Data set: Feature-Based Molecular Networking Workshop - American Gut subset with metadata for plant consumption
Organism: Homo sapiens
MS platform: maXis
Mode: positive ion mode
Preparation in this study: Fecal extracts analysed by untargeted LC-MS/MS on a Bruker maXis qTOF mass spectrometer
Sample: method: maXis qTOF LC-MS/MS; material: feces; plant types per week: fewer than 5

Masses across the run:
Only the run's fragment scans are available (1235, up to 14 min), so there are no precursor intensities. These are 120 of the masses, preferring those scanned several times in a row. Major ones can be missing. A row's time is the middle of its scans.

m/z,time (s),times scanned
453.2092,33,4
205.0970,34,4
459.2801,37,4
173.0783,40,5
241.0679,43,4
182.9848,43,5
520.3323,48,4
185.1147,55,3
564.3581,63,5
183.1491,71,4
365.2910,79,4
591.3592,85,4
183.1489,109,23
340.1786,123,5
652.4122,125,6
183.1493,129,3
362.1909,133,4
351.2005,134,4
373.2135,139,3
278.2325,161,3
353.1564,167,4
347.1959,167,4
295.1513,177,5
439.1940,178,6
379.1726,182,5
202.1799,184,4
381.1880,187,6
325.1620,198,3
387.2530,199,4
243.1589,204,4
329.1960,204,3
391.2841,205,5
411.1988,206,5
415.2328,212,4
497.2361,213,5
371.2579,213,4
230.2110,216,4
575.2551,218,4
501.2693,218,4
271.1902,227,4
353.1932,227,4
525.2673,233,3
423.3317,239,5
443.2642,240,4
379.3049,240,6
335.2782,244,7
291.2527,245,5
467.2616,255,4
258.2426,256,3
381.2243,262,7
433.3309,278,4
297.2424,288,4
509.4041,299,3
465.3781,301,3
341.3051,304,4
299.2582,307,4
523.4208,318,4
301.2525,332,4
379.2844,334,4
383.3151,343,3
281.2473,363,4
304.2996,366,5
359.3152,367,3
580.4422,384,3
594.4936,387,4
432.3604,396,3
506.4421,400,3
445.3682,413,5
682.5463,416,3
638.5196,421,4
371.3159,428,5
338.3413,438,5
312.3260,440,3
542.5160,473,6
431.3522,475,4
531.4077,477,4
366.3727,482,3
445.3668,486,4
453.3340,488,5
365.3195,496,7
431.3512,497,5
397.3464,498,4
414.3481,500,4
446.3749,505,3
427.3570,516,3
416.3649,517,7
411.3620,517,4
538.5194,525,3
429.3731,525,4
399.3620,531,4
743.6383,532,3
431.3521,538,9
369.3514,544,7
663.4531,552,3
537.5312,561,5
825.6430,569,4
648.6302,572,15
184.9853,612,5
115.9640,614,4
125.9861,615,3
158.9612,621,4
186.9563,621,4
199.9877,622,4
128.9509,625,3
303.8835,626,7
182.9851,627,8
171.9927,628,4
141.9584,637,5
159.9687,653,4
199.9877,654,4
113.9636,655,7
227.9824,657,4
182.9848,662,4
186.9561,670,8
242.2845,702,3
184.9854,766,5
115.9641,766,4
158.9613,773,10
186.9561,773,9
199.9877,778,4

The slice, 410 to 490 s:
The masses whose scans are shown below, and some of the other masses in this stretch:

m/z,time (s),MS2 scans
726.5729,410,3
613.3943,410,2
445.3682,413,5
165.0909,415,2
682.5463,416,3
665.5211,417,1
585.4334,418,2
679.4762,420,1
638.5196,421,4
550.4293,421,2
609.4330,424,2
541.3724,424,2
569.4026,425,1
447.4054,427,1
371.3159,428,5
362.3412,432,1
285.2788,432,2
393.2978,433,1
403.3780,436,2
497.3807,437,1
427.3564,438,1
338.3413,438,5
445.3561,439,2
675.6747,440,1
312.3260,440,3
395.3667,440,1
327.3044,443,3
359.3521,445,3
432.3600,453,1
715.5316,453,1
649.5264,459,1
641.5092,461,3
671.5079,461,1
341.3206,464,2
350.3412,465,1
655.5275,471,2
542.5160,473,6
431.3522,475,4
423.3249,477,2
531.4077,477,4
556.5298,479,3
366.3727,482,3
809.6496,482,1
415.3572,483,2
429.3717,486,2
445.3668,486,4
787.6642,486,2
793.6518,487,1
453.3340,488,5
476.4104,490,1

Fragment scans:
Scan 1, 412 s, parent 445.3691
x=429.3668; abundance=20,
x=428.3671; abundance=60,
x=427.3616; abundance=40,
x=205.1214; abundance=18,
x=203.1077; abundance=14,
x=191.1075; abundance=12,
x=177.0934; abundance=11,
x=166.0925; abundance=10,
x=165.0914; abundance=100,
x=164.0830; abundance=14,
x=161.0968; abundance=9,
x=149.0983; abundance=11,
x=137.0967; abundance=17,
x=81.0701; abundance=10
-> C29H49O3+; most likely C29H48O3 as [M+H]+. No structure assigned. (p = 0.78). Class: Prenol lipids. A better scan would help confirm this.
Ranked candidates for C29H48O3 [M+H]+: Cc1c(C)c2c(c(C)c1O)CC(=O)C(C)(CCCC(C)CCCC(C)CCCC(C)C)O2: 4% | Cc1c(C)c2c(c(C)c1O)CCC(C)(CCCC(C)CCCC(C)CCCC(C)C=O)O2 (in silico): 3% | Cc1c(C)c2c(c(C)c1O)CCC(C)(CCCC(C)CCCC(C)CCCC1(C)CO1)O2 (in silico): 3% | none of these: 90%
Peak assignments: 205.1214 C13H17O2+ | 191.1075 C12H15O2+ | 165.0914 C10H13O2+ | 164.0830 C10H12O2+• | 161.0968 C11H13O+ | 137.0967 C9H13O+ | 81.0701 C6H9+

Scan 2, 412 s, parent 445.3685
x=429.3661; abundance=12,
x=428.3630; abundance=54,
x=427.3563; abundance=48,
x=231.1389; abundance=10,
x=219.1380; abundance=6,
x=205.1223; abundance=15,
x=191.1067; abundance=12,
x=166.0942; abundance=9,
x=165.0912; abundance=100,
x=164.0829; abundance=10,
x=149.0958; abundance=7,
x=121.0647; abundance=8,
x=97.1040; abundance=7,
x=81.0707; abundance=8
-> C29H49O3+; most likely C29H48O3 as [M+H]+. No structure assigned. (p = 0.84). Class: Prenol lipids.
Ranked candidates for C29H48O3 [M+H]+: Cc1c(C)c2c(c(C)c1O)CC(=O)C(C)(CCCC(C)CCCC(C)CCCC(C)C)O2: 4% | Cc1c(C)c2c(c(C)c1O)CCC(C)(CCCC(C)CCCC(C)CCCC(C)C=O)O2 (in silico): 3% | Cc1c(C)c2c(c(C)c1O)CCC(C)(CCCC(C)CCCC(C)CCCC1(C)CO1)O2 (in silico): 3% | none of these: 90%
Peak assignments: 427.3563 C29H47O2+ loss of H2O | 231.1389 C15H19O2+ | 219.1380 C14H19O2+ | 205.1223 C13H17O2+ | 191.1067 C12H15O2+ | 165.0912 C10H13O2+ | 164.0829 C10H12O2+• | 149.0958 C10H13O+ | 121.0647 C8H9O+ | 81.0707 C6H9+

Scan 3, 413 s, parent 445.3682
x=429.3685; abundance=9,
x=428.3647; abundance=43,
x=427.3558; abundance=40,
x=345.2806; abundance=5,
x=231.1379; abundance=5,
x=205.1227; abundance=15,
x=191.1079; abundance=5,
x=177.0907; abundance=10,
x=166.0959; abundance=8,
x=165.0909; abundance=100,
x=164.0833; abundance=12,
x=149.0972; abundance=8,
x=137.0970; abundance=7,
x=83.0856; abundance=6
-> C29H49O3+; most likely C29H48O3 as [M+H]+. No structure assigned. (p = 0.85). Class: Prenol lipids.
Ranked candidates for C29H48O3 [M+H]+: Cc1c(C)c2c(c(C)c1O)CC(=O)C(C)(CCCC(C)CCCC(C)CCCC(C)C)O2: 4% | Cc1c(C)c2c(c(C)c1O)CCC(C)(CCCC(C)CCCC(C)CCCC(C)C=O)O2 (in silico): 3% | Cc1c(C)c2c(c(C)c1O)CCC(C)(CCCC(C)CCCC(C)CCCC1(C)CO1)O2 (in silico): 3% | none of these: 90%
Peak assignments: 428.3647 C29H48O2+• | 427.3558 C29H47O2+ loss of H2O | 231.1379 C15H19O2+ | 205.1227 C13H17O2+ | 177.0907 C11H13O2+ | 165.0909 C10H13O2+ | 164.0833 C10H12O2+• | 137.0970 C9H13O+ | 83.0856 C6H11+

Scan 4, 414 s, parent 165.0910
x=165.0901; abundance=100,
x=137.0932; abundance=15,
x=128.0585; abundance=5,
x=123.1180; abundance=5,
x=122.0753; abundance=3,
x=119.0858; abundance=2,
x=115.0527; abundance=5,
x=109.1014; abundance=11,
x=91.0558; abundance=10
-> C10H13O2+; most likely C10H12O2 as [M+H]+. No structure assigned.

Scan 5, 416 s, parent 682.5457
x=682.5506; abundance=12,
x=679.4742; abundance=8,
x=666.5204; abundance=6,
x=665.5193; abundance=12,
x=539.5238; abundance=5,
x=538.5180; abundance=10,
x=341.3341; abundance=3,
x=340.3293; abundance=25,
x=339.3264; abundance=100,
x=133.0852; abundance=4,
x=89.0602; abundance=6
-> C36H76NO10+; most likely C36H72O10 as [M+NH4]+. No structure assigned. (p = 0.87).
Ranked candidates for C36H72O10 [M+NH4]+: CCCCCCCCCCCCCCCCCCCC(=O)OCCOCCOCCOCCOCCOCCOCCOCCO (in silico): 18% | CCCCCCCCC=CCCCCCCCCOCCOCCOCCOCCOCCOCCOCCOCCOCCO: 5% | none of these: 77%
Peak assignments: 682.5506 precursor | 665.5193 C36H73O10+ loss of NH3 | 538.5180 C34H68NO3+ | 339.3264 C22H43O2+

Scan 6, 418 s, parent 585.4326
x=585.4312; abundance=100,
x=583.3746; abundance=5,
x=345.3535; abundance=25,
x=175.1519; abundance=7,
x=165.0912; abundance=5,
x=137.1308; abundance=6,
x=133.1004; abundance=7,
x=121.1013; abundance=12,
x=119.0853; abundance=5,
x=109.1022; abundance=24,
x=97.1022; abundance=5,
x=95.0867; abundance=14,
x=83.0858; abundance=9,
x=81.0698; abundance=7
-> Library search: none. No confident formula. By mass alone: 165.0912 C10H13O2+, 121.1013 C9H13+, 119.0853 C9H11+, 83.0858 C6H11+, 81.0698 C6H9+.

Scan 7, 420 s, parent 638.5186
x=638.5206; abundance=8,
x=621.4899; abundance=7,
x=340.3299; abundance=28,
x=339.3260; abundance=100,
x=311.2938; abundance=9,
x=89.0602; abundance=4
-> C34H72NO9+; most likely C34H68O9 as [M+NH4]+. No structure assigned. (p = 0.95).
Ranked candidates for C34H68O9 [M+NH4]+: CCCCCCCCCCCCCCCCCCCC(=O)OCCOCCOCCOCCOCCOCCOCCO (in silico): 18% | CCCCCCCCC=CCCCCCCCCOCCOCCOCCOCCOCCOCCOCCOCCO: 7% | none of these: 75%
Peak assignments: 638.5206 precursor | 339.3260 C22H43O2+ | 311.2938 C20H39O2+

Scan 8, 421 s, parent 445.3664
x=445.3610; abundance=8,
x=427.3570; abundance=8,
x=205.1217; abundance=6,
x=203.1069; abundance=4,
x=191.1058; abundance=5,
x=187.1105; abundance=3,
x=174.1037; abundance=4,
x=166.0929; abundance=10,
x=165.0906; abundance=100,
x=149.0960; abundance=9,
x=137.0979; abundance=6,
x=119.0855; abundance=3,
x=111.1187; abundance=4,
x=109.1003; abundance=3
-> Ion formula C29H49O3+; adduct and structure open. (p = 1.00). Class: Prenol lipids.
Ranked candidates for C29H48O3 [M+H]+: Cc1c(C)c2c(c(C)c1O)CC(=O)C(C)(CCCC(C)CCCC(C)CCCC(C)C)O2: 7% | Cc1c(C)c2c(c(C)c1O)CCC(C)(CCCC(C)CCCC(C)CCCC(C)C=O)O2 (in silico): 5% | none of these: 88%
Peak assignments: 427.3570 C29H47O2+ loss of H2O | 205.1217 C13H17O2+ | 191.1058 C12H15O2+ | 165.0906 C10H13O2+ | 149.0960 C10H13O+

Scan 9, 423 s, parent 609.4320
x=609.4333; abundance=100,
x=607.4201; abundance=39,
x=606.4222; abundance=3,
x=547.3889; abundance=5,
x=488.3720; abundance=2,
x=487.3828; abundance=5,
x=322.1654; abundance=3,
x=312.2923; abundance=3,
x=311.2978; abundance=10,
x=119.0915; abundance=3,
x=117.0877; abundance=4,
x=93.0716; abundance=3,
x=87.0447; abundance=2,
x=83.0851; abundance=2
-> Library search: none. No confident formula. By mass alone: 87.0447 C4H7O2+, 83.0851 C6H11+.

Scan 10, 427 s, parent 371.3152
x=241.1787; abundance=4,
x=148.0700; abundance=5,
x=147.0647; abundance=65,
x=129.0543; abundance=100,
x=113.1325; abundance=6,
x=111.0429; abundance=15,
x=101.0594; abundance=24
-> Putatively Di(2-ethylhexyl) adipate (C22H42O4, [M+H]+): CCCCC(CC)COC(=O)CCCCC(=O)OCC(CC)CCCC. (Lipids and lipid-like molecules / Fatty Acyls).
Peak assignments: 147.0647 C6H11O4+ | 129.0543 C6H9O3+ | 101.0594 C5H9O2+

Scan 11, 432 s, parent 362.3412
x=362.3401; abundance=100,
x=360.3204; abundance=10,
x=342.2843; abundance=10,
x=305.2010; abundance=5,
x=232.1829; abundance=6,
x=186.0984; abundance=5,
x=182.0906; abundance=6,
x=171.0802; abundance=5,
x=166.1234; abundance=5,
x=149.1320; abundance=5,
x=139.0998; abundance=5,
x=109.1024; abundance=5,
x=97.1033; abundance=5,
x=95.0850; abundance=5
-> Best ion formula, uncertain: C24H44NO+.

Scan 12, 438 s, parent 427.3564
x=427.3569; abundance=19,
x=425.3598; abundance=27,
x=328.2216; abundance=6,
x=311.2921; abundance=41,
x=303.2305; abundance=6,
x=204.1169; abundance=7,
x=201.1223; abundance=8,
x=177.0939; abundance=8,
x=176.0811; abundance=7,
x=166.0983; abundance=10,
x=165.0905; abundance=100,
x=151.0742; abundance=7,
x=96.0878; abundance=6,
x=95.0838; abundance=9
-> Best ion formula, uncertain: C29H47O2+. (p = 0.59).
Peak assignments: 427.3569 precursor | 166.0983 C10H14O2+• | 165.0905 C10H13O2+

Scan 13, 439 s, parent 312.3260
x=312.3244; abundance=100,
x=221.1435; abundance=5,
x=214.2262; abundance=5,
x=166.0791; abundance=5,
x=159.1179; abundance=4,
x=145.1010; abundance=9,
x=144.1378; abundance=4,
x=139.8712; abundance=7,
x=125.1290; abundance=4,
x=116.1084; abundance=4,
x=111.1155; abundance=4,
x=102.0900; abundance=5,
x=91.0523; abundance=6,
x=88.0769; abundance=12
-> Best ion formula, uncertain: C20H42NO+. The call may need more than this one scan.

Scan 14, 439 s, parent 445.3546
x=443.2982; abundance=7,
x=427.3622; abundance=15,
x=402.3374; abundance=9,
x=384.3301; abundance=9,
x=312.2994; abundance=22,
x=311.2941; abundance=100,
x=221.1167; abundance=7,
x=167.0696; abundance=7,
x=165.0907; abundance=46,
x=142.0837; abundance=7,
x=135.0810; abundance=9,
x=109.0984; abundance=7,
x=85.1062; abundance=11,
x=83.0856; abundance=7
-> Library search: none. No confident formula. By mass alone: 135.0810 C9H11O+, 83.0856 C6H11+.

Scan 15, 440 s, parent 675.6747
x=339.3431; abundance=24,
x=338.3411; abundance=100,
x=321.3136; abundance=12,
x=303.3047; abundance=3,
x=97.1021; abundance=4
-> Ion formula C44H87N2O2+; adduct and structure open. (p = 0.99). Class: Fatty Acyls.
Peak assignments: 338.3411 C22H44NO+

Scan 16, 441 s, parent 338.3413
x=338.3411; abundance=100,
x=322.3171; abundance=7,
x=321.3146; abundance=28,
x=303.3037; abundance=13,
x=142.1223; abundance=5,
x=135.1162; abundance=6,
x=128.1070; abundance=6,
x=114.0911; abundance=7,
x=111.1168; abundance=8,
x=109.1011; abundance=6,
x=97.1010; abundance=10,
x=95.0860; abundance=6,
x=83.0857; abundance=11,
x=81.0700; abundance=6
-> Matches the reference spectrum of FA 22:1 amide: C22H43NO, ion [M+H]+. (fatty acid amide).
Peak assignments: 338.3411 precursor | 321.3146 C22H41O+ loss of NH3 | 303.3037 C22H39+ loss of H2O + NH3 | 142.1223 C8H16NO+ | 135.1162 C10H15+ | 128.1070 C7H14NO+ | 114.0911 C6H12NO+ | 111.1168 C8H15+ | 109.1011 C8H13+ | 97.1010 C7H13+ | 95.0860 C7H11+ | 83.0857 C6H11+ | 81.0700 C6H9+

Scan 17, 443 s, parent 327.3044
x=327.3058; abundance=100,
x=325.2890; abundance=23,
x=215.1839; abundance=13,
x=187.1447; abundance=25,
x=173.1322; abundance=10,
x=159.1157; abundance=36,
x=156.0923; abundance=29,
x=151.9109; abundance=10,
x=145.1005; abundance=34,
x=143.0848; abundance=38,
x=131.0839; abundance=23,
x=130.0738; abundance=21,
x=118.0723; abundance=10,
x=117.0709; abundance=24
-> Best ion formula, uncertain: C24H39+.

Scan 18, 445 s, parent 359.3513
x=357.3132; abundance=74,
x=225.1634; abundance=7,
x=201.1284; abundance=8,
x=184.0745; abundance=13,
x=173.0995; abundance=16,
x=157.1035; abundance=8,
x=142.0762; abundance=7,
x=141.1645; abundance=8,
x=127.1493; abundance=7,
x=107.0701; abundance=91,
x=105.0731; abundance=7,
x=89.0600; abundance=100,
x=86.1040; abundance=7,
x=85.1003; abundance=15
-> Best ion formula, uncertain: C22H47O3+. (p = 0.71).
Ranked candidates for C22H46O3 [M+H]+: 2-(2-octadecoxyethoxy)ethanol, CCCCCCCCCCCCCCCCCCOCCOCCO: 17% | 1-methoxy-3-octadecoxypropan-2-ol, CCCCCCCCCCCCCCCCCCOCC(O)COC: 12% | 2-methoxy-3-octadecoxypropan-1-ol, CCCCCCCCCCCCCCCCCCOCC(CO)OC: 10% | 2-[2-(16-methylheptadecoxy)ethoxy]ethanol, CC(C)CCCCCCCCCCCCCCCOCCOCCO: 9% | 4-octadecoxybutane-1,3-diol, CCCCCCCCCCCCCCCCCCOCC(O)CCO: 4% | none of these: 48%
Peak assignments: 141.1645 C10H21+ | 107.0701 C4H11O3+ | 85.1003 C6H13+

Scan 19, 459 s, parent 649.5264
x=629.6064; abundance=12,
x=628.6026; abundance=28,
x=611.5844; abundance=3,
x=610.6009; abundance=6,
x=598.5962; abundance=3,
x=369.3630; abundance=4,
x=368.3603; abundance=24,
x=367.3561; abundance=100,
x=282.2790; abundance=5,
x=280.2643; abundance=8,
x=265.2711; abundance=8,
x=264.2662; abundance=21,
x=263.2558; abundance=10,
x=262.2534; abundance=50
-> Best ion formula, uncertain: C35H74N2O6P+. (p = 0.58).
Ranked candidates for C35H70NO6P [M+NH4]+: CCCCCCCCCCCCCC=CC(O)C(COP(=O)(O)OC)NC(=O)CCCCCCCCCCCCCCC: 22% | CCCCCCCCCCCCCC=CC(OC)C(COP(=O)(O)O)NC(=O)CCCCCCCCCCCCCCC: 4% | none of these: 74%
Peak assignments: 367.3561 C24H47O2+ | 282.2790 C18H36NO+ | 280.2643 C18H34NO+ | 262.2534 C18H32N+

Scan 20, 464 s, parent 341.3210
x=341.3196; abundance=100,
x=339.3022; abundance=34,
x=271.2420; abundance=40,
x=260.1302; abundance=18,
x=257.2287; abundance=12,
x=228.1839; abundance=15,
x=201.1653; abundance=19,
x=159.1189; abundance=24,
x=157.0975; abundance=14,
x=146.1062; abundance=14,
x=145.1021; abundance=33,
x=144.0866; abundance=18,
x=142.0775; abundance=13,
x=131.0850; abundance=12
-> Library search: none. No confident formula. By mass alone: 131.0850 C10H11+.

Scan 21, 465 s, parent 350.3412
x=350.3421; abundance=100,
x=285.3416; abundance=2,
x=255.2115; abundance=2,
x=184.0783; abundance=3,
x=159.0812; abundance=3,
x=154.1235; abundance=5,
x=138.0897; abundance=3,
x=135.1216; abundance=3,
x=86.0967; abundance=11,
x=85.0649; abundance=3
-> Best ion formula, uncertain: C23H44NO+. (p = 0.75).
Peak assignments: 350.3421 precursor | 154.1235 C9H16NO+ | 86.0967 C5H12N+ | 85.0649 C5H9O+

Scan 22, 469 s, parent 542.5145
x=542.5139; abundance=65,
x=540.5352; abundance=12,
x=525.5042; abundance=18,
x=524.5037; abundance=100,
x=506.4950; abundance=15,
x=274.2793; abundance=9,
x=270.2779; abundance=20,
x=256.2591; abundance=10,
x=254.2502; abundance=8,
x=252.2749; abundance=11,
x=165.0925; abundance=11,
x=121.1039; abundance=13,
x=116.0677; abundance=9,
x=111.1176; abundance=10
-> Ion formula C33H68NO4+; adduct and structure open. (p = 0.91).
Peak assignments: 542.5139 precursor | 524.5037 C33H66NO3+ loss of H2O | 506.4950 C33H64NO2+ loss of 2 H2O | 111.1176 C8H15+

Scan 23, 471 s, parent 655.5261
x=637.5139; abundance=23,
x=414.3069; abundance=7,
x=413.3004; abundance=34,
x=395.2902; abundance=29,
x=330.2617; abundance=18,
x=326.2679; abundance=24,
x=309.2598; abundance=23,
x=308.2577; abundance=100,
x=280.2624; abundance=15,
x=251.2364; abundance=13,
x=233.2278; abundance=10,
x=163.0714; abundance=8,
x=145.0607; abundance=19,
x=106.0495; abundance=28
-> C37H71N2O7+; most likely C37H70N2O7 as [M+H]+. No structure assigned. (p = 0.99). Class: Carboxylic acids and derivatives.
Peak assignments: 637.5139 C37H69N2O6+ loss of H2O | 413.3004 C22H41N2O5+ | 395.2902 C22H39N2O4+ | 326.2679 C19H36NO3+ | 308.2577 C19H34NO2+ | 280.2624 C18H34NO+ | 251.2364 C17H31O+ | 163.0714 C5H11N2O4+ | 145.0607 C5H9N2O3+ | 106.0495 C3H8NO3+

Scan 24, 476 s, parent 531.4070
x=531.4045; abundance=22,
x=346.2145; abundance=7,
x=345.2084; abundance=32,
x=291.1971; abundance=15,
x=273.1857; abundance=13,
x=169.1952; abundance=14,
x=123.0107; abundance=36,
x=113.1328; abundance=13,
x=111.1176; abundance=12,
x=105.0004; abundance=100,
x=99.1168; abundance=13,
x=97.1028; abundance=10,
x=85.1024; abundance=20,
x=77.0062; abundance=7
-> C30H58O5S, [M+H]+: CCCCCCCCCCCCOC(=O)CCSCCC(=O)OCCCCCCC(O)CCCCC or an isomer (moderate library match). Branching and double-bond position are not determined by this spectrum. Belongs to Carboxylic acids and derivatives.
Peak assignments: 531.4045 precursor | 345.2084 C18H33O4S+ | 273.1857 C18H25O2+ | 169.1952 C12H25+ | 123.0107 C3H7O3S+ | 113.1328 C8H17+ | 111.1176 C8H15+ | 105.0004 C3H5O2S+ | 99.1168 C7H15+ | 77.0062 C2H5OS+

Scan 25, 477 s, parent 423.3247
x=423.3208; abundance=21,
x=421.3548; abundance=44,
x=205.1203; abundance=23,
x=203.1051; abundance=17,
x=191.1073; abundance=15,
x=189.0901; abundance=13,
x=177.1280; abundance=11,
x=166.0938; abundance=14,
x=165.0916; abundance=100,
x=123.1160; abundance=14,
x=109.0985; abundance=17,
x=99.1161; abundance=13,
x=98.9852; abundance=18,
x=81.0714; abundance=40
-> Best ion formula, uncertain: C29H43O2+.

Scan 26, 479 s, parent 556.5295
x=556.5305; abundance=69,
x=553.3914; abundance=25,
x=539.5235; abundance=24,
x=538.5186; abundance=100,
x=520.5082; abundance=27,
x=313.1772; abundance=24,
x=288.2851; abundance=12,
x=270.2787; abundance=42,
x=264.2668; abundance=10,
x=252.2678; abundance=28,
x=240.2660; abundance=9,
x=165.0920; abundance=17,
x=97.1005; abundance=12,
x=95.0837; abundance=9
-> C34H70NO4+; most likely C34H69NO4 as [M+H]+. No structure assigned. A better scan would help confirm this. (p = 0.77).
Peak assignments: 556.5305 precursor | 538.5186 C34H68NO3+ loss of H2O | 520.5082 C34H66NO2+ loss of 2 H2O | 270.2787 C17H36NO+ | 252.2678 C17H34N+ | 165.0920 C10H13O2+ | 97.1005 C7H13+

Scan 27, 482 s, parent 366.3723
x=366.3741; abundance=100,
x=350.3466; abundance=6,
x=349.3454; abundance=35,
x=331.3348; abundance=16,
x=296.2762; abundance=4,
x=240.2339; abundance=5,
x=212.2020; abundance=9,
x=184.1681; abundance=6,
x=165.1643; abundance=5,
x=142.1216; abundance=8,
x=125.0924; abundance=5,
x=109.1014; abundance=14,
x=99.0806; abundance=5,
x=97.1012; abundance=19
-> Probably FA 24:1 amide, C24H47NO, as [M+H]+. (p = 0.78).
Peak assignments: 366.3741 precursor | 349.3454 C24H45O+ loss of NH3 | 331.3348 C24H43+ loss of H2O + NH3 | 165.1643 C12H21+ | 109.1014 C8H13+ | 99.0806 C6H11O+ | 97.1012 C7H13+

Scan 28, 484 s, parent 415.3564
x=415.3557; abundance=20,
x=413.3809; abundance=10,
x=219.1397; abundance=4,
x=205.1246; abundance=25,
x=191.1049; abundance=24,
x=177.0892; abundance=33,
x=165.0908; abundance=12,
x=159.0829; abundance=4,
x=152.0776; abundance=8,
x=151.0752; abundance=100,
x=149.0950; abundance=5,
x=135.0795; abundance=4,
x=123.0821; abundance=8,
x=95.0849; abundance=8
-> Ion formula C28H47O2+; adduct and structure open. A better scan would help confirm this. (p = 0.93).
Ranked candidates for C28H46O2 [M+H]+: CC(C)=CCCC(C)CCCC(C)CCCC1(C)CCc2cc(O)c(C)c(C)c2O1: 12% | CC(C)=CCCC(C)CCCC(C)CCCC1(C)CCc2c(C)c(O)cc(C)c2O1: 6% | none of these: 82%
Peak assignments: 415.3557 precursor | 165.0908 C10H13O2+ | 151.0752 C9H11O2+ | 95.0849 C7H11+

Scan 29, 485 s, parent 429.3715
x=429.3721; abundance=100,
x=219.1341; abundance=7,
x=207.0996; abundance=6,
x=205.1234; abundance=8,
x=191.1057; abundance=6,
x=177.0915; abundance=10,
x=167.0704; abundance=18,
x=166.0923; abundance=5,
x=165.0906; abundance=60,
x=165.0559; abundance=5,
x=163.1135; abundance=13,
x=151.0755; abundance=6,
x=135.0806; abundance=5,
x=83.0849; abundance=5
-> Ion formula C29H49O2+; adduct and structure open. (p = 0.97).
Peak assignments: 429.3721 precursor | 191.1057 C12H15O2+ | 177.0915 C11H13O2+ | 165.0906 C10H13O2+ | 151.0755 C9H11O2+ | 135.0806 C9H11O+ | 83.0849 C6H11+

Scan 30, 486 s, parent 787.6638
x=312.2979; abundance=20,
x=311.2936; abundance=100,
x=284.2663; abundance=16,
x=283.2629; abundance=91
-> [M+H]+ of C46H90O9; a weak lead is CCCCCCCCCCCCCCCCCC(=O)OCCOCCOCCOCCOCCOCCOC(=O)CCCCCCCCCCCCCCC or something close to it. (p = 0.65).
Peak assignments: 311.2936 C20H39O2+ | 283.2629 C18H35O2+

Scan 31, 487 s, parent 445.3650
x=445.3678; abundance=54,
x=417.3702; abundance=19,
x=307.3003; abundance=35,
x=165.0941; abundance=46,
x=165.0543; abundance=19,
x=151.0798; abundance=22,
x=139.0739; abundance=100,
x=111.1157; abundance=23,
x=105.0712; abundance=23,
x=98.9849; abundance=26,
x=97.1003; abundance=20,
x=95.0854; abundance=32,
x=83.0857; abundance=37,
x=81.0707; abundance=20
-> Best ion formula, uncertain: C29H49O3+. A better scan would help confirm this.

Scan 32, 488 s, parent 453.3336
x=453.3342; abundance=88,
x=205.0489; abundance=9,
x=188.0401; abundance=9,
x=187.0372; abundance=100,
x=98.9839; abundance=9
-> Best ion formula, uncertain: C28H46NaO3+. (p = 0.58).
Ranked candidates for C28H46O3 [M+Na]+: Cc1c(O)cc2c(c1C=O)OC(C)(CCCC(C)CCCC(C)CCCC(C)C)CC2: 11% | Cc1cc(O)c(C=O)c2c1OC(C)(CCCC(C)CCCC(C)CCCC(C)C)CC2: 10% | CC(=O)c1c(O)ccc2c1OC(C)(CCCC(C)CCCC(C)CCCC(C)C)CC2: 6% | CC(=O)c1cc2c(cc1O)OC(C)(CCCC(C)CCCC(C)CCCC(C)C)CC2: 4% | none of these: 69%
Peak assignments: 453.3342 precursor | 187.0372 C9H8NaO3+

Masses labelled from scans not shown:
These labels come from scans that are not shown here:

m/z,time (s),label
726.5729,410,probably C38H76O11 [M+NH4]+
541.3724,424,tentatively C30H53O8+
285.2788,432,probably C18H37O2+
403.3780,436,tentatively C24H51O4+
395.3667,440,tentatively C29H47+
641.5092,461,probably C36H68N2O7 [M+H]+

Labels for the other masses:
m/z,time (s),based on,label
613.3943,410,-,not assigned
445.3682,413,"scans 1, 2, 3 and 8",probably C29H48O3 [M+H]+
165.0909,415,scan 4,probably C10H12O2 [M+H]+
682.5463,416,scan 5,probably C36H72O10 [M+NH4]+
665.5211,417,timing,probably [M+H]+ of the molecule that gives 682.5463 (C36H72O10)
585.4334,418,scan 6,not assigned
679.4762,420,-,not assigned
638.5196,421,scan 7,probably C34H68O9 [M+NH4]+
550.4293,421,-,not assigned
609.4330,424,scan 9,not assigned
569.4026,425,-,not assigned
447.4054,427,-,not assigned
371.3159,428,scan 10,"putatively Di(2-ethylhexyl) adipate, C22H42O4 [M+H]+, usually a lab contaminant"
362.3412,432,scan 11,tentatively C24H44NO+
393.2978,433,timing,"probably [M+Na]+ of the molecule that gives 371.3159 (putatively Di(2-ethylhexyl) adipate), usually a lab contaminant"
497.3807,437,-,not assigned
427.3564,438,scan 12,tentatively C29H47O2+
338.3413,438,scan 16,"putatively FA 22:1 amide, C22H43NO [M+H]+, usually a lab contaminant"
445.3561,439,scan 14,not assigned
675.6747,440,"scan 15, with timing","probably [2M+H]+ of the molecule that gives 338.3413 (putatively FA 22:1 amide), usually a lab contaminant"
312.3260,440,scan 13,tentatively C20H42NO+
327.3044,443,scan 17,tentatively C24H39+
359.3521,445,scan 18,tentatively C22H47O3+
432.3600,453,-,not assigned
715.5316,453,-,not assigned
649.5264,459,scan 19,tentatively C35H74N2O6P+
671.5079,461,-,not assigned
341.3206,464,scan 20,not assigned
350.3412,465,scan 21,tentatively C23H44NO+
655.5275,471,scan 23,probably C37H70N2O7 [M+H]+
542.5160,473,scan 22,C33H68NO4+
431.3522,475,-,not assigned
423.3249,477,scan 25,tentatively C29H43O2+
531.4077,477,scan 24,"tentatively CCCCCCCCCCCCOC(=O)CCSCCC(=O)OCCCCCCC(O)CCCCC or an isomer, C30H58O5S [M+H]+, usually a lab contaminant"
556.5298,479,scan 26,probably C34H69NO4 [M+H]+
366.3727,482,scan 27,"likely FA 24:1 amide, C24H47NO [M+H]+, usually a lab contaminant"
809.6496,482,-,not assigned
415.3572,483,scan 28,probably C28H47O2+
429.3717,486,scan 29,C29H49O2+
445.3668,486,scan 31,tentatively C29H49O3+
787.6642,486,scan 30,"tentatively CCCCCCCCCCCCCCCCCC(=O)OCCOCCOCCOCCOCCOCCOC(=O)CCCCCCCCCCCCCCC or an isomer, C46H90O9 [M+H]+, usually a lab contaminant"
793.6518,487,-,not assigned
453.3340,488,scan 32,tentatively C28H46NaO3+
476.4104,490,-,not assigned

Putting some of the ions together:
- At 416 s, 2 masses probably come from one molecule, C36H72O10: 682.5463 [M+NH4]+ and 665.5211 [M+H]+.
- At 428 s, 2 masses probably come from one molecule, putatively Di(2-ethylhexyl) adipate (C22H42O4), usually a lab contaminant: 371.3159 [M+H]+ and 393.2978 [M+Na]+.
- At 438 s, 2 masses probably come from one molecule, putatively FA 22:1 amide (C22H43NO), usually a lab contaminant: 338.3413 [M+H]+ and 675.6747 [2M+H]+.